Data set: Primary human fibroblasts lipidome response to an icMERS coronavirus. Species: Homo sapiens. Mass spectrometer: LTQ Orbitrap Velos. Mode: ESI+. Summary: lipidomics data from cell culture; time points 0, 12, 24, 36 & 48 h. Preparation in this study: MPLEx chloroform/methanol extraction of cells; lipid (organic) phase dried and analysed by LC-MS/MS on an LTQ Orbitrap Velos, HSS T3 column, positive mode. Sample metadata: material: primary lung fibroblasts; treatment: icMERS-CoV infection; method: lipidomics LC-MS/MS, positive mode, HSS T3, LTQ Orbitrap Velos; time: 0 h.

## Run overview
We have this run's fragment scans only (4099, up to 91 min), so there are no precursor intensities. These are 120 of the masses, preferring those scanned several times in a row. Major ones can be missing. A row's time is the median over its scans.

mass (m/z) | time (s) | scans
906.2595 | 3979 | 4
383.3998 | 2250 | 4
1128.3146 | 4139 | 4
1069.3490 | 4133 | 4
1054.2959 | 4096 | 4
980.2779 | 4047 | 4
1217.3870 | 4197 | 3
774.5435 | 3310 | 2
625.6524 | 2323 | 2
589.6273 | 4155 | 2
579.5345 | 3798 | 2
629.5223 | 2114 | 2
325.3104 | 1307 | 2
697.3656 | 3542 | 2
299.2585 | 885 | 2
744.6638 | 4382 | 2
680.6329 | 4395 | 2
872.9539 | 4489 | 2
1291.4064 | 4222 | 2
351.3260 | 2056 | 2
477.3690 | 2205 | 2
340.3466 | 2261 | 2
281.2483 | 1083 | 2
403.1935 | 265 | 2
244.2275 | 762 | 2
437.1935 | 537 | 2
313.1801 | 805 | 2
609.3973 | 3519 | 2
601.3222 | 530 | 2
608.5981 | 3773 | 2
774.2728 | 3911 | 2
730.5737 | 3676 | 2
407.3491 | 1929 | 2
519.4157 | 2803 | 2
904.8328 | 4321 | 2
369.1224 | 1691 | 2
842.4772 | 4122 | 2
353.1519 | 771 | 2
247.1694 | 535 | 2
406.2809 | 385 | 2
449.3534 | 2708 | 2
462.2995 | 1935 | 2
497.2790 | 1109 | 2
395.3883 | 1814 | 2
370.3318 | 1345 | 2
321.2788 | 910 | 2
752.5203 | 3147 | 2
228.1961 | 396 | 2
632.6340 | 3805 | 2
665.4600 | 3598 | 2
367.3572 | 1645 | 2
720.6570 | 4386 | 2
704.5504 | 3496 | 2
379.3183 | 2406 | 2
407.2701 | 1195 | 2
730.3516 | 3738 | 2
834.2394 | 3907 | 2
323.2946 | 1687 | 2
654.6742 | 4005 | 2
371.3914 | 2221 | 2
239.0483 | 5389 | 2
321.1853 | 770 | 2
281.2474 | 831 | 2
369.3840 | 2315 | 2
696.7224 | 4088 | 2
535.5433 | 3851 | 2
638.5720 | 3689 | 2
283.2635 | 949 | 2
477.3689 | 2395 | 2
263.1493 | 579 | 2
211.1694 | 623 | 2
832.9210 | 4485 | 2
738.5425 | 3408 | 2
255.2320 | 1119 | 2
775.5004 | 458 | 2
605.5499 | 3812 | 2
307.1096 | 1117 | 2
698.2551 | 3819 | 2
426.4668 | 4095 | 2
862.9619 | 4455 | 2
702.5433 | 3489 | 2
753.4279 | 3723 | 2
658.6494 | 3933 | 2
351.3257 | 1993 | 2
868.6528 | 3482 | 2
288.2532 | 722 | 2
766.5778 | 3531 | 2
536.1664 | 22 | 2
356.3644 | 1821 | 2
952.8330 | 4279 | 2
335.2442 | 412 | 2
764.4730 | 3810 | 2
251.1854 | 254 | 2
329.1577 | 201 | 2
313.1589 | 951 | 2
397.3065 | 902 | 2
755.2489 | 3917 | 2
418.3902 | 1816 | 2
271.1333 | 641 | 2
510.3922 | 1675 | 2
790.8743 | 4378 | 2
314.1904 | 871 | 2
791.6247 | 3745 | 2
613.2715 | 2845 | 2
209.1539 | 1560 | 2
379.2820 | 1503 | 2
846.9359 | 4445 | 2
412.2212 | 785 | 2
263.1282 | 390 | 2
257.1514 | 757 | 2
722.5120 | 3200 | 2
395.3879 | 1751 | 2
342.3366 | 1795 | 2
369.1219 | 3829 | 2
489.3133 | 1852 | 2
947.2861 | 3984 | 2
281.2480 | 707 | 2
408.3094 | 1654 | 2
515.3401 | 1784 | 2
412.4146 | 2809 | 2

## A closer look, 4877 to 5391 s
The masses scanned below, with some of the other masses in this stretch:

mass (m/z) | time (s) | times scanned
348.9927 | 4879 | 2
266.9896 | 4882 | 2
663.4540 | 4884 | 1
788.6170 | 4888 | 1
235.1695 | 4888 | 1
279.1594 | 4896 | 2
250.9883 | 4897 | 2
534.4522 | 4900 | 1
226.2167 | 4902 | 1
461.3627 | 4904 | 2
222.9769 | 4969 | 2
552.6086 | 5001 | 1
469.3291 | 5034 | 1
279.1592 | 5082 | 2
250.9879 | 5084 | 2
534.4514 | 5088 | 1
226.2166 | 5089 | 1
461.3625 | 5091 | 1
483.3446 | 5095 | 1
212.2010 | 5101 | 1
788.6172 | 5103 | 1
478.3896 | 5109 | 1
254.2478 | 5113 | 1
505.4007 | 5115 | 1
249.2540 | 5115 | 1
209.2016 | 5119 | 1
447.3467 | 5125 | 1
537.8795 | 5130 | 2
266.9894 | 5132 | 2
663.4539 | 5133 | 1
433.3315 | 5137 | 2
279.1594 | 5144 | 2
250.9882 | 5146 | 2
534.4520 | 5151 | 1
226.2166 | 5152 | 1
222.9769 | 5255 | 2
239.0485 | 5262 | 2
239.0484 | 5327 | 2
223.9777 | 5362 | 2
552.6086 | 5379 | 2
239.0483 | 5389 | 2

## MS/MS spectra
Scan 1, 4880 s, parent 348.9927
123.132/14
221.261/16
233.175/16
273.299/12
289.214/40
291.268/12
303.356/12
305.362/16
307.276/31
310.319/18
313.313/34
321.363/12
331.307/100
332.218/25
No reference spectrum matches. No confident formula.

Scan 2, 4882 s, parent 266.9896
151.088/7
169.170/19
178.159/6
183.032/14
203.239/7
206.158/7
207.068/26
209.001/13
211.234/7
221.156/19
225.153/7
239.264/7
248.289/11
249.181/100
Likely inorganic or metal-containing ion. A better scan would help confirm this.

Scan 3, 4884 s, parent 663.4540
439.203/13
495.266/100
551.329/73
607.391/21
Likely Tris(2,4-di-tert-butylphenyl)phosphate, CC(C)(C)c1ccc(OP(=O)(Oc2ccc(C(C)(C)C)cc2C(C)(C)C)Oc2ccc(C(C)(C)C)cc2C(C)(C)C)c(C(C)(C)C)c1 (C42H63O4P, [M+H]+). Likely class: Organic phosphoric acids and derivatives.
Possible structures for C42H63O4P [M+H]+ (probability): Tris(2,4-di-tert-butylphenyl)phosphate, CC(C)(C)c1ccc(OP(=O)(Oc2ccc(C(C)(C)C)cc2C(C)(C)C)Oc2ccc(C(C)(C)C)cc2C(C)(C)C)c(C(C)(C)C)c1, p=80%; tris(3,5-ditert-butylphenyl) phosphate, CC(C)(C)c1cc(OP(=O)(Oc2cc(C(C)(C)C)cc(C(C)(C)C)c2)Oc2cc(C(C)(C)C)cc(C(C)(C)C)c2)cc(C(C)(C)C)c1, p=4%; other, p=16%

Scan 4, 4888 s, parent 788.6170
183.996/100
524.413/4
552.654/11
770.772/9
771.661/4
Probably PC 36:1, C44H86NO8P, as [M+H]+.

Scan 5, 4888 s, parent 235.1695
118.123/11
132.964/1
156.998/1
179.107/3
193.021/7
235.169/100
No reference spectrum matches. No confident formula. Neutral losses: C4H8 to 179.107.

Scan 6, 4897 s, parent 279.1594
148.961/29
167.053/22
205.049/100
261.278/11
Composition C16H23O4+; not identified further. A better scan would help confirm this. Much of the strong signal is not assigned to this ion.

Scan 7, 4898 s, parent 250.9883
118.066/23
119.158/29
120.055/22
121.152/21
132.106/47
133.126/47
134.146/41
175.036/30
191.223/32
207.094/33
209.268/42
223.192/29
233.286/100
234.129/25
Likely inorganic or metal-containing ion. A better scan would help confirm this.

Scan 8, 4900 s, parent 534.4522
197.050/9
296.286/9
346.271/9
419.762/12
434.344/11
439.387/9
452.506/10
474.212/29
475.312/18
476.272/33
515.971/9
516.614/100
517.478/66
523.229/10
Ion formula probably C33H60NO4+.

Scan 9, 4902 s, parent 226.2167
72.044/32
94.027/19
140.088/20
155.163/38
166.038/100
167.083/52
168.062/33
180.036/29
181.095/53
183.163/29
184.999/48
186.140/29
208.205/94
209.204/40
Ion formula probably C14H28NO+. Much of the strong signal is not assigned to this ion.

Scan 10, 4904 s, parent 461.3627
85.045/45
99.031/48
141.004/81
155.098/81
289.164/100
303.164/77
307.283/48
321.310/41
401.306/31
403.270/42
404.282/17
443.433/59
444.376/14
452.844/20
Composition C29H49O4+; not identified further. A better scan would help confirm this. Much of the strong signal is not assigned to this ion.

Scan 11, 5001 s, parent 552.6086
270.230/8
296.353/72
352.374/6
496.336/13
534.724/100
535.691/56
Likely inorganic or metal-containing ion.

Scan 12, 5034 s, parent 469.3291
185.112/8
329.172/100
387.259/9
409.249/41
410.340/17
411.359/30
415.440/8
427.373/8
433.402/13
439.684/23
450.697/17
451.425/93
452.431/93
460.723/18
Ion formula probably C28H46NaO4+.

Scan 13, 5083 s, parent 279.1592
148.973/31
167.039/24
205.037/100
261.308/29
Composition C16H23O4+; not identified further. A better scan would help confirm this. Much of the strong signal is not assigned to this ion.

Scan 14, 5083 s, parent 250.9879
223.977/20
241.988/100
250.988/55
Likely inorganic or metal-containing ion. A better scan would help confirm this.

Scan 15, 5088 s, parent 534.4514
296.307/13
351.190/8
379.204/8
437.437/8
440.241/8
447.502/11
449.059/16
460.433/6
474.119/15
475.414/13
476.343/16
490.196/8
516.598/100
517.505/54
Ion formula probably C33H60NO4+. A better scan would help confirm this.

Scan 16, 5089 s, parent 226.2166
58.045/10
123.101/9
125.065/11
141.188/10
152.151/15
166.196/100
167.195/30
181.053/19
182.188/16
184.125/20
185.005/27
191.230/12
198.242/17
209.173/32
Ion formula probably C14H28NO+. Another ion of the same compound would help confirm this. Much of the strong signal is not assigned to this ion.

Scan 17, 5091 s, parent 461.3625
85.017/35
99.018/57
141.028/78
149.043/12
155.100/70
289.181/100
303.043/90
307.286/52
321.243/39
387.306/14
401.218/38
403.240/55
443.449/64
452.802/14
Ion formula probably C29H49O4+. Much of the strong signal is not assigned to this ion.

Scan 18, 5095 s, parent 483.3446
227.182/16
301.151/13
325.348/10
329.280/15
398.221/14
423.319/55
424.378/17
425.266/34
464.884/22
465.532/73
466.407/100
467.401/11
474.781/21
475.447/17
Ion formula probably C29H48NaO4+. Another ion of the same compound would help confirm this. Much of the strong signal is not assigned to this ion.

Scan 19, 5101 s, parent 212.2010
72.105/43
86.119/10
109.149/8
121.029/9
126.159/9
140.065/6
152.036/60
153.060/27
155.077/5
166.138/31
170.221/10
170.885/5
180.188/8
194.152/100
Ion formula probably C13H26NO+. Much of the strong signal is not assigned to this ion.

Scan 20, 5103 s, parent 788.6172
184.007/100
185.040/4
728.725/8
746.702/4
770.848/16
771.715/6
Ion formula probably C44H87NO8P+. Likely class: Glycerophospholipids.

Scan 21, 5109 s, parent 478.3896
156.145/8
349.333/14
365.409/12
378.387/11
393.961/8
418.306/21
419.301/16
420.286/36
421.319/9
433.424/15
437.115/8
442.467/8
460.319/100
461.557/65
Ion formula probably C29H52NO4+. Much of the strong signal is not assigned to this ion.

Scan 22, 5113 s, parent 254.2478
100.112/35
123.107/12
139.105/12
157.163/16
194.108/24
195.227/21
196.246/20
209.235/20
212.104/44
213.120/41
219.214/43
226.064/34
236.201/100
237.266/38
Ion formula probably C16H32NO+. Much of the strong signal is not assigned to this ion.

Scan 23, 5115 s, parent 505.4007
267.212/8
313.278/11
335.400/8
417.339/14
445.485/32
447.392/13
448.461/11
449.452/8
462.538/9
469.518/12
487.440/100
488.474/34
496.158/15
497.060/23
Ion formula probably C30H53N2O4+. A better scan would help confirm this. Much of the strong signal is not assigned to this ion.

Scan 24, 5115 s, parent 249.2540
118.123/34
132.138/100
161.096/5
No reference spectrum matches. No confident formula. By mass alone: 132.138 C7H18NO+, 118.123 C6H16NO+.

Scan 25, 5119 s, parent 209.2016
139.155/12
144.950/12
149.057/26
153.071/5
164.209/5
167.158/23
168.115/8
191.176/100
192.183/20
Composition C13H25N2+; not identified further. A better scan would help confirm this. Much of the strong signal is not assigned to this ion.

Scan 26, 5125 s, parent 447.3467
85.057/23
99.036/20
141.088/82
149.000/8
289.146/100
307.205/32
Ion formula probably C28H47O4+. A better scan would help confirm this. Much of the strong signal is not assigned to this ion.

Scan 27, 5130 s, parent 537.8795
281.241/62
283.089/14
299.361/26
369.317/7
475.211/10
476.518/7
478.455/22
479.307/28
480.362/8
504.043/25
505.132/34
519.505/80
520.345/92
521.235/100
Likely inorganic or metal-containing ion. A better scan would help confirm this.

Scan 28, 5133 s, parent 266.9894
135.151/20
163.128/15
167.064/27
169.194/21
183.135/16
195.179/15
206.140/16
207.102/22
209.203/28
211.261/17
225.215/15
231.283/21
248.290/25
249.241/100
Likely inorganic or metal-containing ion. A better scan would help confirm this.

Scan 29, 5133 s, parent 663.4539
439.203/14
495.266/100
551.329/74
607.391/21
Likely Tris(2,4-di-tert-butylphenyl)phosphate, CC(C)(C)c1ccc(OP(=O)(Oc2ccc(C(C)(C)C)cc2C(C)(C)C)Oc2ccc(C(C)(C)C)cc2C(C)(C)C)c(C(C)(C)C)c1 (C42H63O4P, [M+H]+). Likely class: Organic phosphoric acids and derivatives.
Possible structures for C42H63O4P [M+H]+ (probability): Tris(2,4-di-tert-butylphenyl)phosphate, CC(C)(C)c1ccc(OP(=O)(Oc2ccc(C(C)(C)C)cc2C(C)(C)C)Oc2ccc(C(C)(C)C)cc2C(C)(C)C)c(C(C)(C)C)c1, p=80%; tris(3,5-ditert-butylphenyl) phosphate, CC(C)(C)c1cc(OP(=O)(Oc2cc(C(C)(C)C)cc(C(C)(C)C)c2)Oc2cc(C(C)(C)C)cc(C(C)(C)C)c2)cc(C(C)(C)C)c1, p=4%; other, p=16%

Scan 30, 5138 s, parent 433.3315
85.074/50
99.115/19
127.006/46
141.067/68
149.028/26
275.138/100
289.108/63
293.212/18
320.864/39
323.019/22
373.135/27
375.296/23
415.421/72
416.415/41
Ion formula probably C27H45O4+. Much of the strong signal is not assigned to this ion.

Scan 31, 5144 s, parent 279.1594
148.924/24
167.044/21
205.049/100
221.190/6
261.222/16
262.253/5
Composition C16H23O4+; not identified further. A better scan would help confirm this. Much of the strong signal is not assigned to this ion.

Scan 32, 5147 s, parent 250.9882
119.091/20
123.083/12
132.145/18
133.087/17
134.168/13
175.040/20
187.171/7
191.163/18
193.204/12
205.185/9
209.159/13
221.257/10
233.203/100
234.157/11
Likely inorganic or metal-containing ion. A better scan would help confirm this.

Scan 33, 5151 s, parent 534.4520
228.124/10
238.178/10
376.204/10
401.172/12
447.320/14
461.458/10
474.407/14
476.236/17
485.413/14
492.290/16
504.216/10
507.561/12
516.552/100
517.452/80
Ion formula probably C33H60NO4+. A better scan would help confirm this.

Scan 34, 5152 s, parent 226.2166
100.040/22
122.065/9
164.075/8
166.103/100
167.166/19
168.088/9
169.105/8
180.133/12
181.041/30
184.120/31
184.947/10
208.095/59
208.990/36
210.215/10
Ion formula probably C14H28NO+. Another ion of the same compound would help confirm this. Much of the strong signal is not assigned to this ion.

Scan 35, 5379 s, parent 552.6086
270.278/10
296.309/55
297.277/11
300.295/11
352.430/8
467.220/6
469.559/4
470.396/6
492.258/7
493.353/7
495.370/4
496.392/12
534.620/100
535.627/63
Likely inorganic or metal-containing ion.

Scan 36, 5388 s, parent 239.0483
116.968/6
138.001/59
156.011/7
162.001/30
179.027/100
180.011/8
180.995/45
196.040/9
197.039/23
Formula only (level 4): C10H10N2O3S, [M+H]+.

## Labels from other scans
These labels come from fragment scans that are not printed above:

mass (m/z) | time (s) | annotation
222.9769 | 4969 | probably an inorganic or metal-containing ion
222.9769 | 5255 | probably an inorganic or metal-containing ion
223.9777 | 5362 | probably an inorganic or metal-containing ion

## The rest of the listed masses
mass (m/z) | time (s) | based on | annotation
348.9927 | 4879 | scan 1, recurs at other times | not assigned (perhaps background, or a peak's tail)
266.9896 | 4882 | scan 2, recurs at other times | probably an inorganic or metal-containing ion (perhaps background, or a peak's tail)
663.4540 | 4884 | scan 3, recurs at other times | likely Tris(2,4-di-tert-butylphenyl)phosphate, C42H63O4P [M+H]+, usually a lab contaminant (perhaps background, or a peak's tail)
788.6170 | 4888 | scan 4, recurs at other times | likely PC 36:1, C44H86NO8P [M+H]+ (perhaps background, or a peak's tail)
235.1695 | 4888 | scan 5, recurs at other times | not assigned (perhaps background, or a peak's tail)
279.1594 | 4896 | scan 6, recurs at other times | probably C16H23O4+ (the spectrum may be mixed) (perhaps background, or a peak's tail)
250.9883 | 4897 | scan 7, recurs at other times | probably an inorganic or metal-containing ion (perhaps background, or a peak's tail)
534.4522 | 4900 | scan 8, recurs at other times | tentatively C33H60NO4+ (perhaps background, or a peak's tail)
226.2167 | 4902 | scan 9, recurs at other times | tentatively C14H28NO+ (the spectrum may be mixed) (perhaps background, or a peak's tail)
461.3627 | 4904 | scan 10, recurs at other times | probably C29H49O4+ (the spectrum may be mixed) (perhaps background, or a peak's tail)
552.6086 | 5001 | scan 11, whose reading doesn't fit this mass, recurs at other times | not assigned (perhaps background, or a peak's tail)
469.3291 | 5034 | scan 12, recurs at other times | tentatively C28H46NaO4+ (perhaps background, or a peak's tail)
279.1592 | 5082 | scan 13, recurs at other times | probably C16H23O4+ (the spectrum may be mixed) (perhaps background, or a peak's tail)
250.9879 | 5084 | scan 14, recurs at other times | probably an inorganic or metal-containing ion (perhaps background, or a peak's tail)
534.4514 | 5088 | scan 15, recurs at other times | tentatively C33H60NO4+ (perhaps background, or a peak's tail)
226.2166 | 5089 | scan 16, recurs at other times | tentatively C14H28NO+ (the spectrum may be mixed) (perhaps background, or a peak's tail)
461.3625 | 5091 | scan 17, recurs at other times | tentatively C29H49O4+ (the spectrum may be mixed) (perhaps background, or a peak's tail)
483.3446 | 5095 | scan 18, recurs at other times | tentatively C29H48NaO4+ (the spectrum may be mixed) (perhaps background, or a peak's tail)
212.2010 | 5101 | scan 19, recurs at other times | tentatively C13H26NO+ (the spectrum may be mixed) (perhaps background, or a peak's tail)
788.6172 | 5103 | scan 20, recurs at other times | tentatively C44H87NO8P+ (perhaps background, or a peak's tail)
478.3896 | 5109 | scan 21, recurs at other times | tentatively C29H52NO4+ (the spectrum may be mixed) (perhaps background, or a peak's tail)
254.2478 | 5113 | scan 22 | tentatively C16H32NO+ (the spectrum may be mixed)
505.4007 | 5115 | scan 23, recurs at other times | tentatively C30H53N2O4+ (the spectrum may be mixed) (perhaps background, or a peak's tail)
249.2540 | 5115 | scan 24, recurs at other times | not assigned (perhaps background, or a peak's tail)
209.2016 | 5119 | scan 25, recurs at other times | probably C13H25N2+ (the spectrum may be mixed) (perhaps background, or a peak's tail)
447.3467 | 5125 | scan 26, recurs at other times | tentatively C28H47O4+ (the spectrum may be mixed) (perhaps background, or a peak's tail)
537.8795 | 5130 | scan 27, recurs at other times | probably an inorganic or metal-containing ion (perhaps background, or a peak's tail)
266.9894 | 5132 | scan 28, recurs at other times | probably an inorganic or metal-containing ion (perhaps background, or a peak's tail)
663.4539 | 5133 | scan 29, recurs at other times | likely Tris(2,4-di-tert-butylphenyl)phosphate, C42H63O4P [M+H]+, usually a lab contaminant (perhaps background, or a peak's tail)
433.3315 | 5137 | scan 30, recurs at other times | tentatively C27H45O4+ (the spectrum may be mixed) (perhaps background, or a peak's tail)
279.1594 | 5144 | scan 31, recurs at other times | probably C16H23O4+ (the spectrum may be mixed) (perhaps background, or a peak's tail)
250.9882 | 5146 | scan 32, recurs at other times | probably an inorganic or metal-containing ion (perhaps background, or a peak's tail)
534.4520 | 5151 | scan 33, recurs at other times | tentatively C33H60NO4+ (perhaps background, or a peak's tail)
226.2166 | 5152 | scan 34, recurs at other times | tentatively C14H28NO+ (the spectrum may be mixed) (perhaps background, or a peak's tail)
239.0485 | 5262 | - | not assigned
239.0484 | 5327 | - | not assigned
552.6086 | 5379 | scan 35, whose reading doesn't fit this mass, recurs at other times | not assigned (perhaps background, or a peak's tail)
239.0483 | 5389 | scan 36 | probably C10H10N2O3S [M+H]+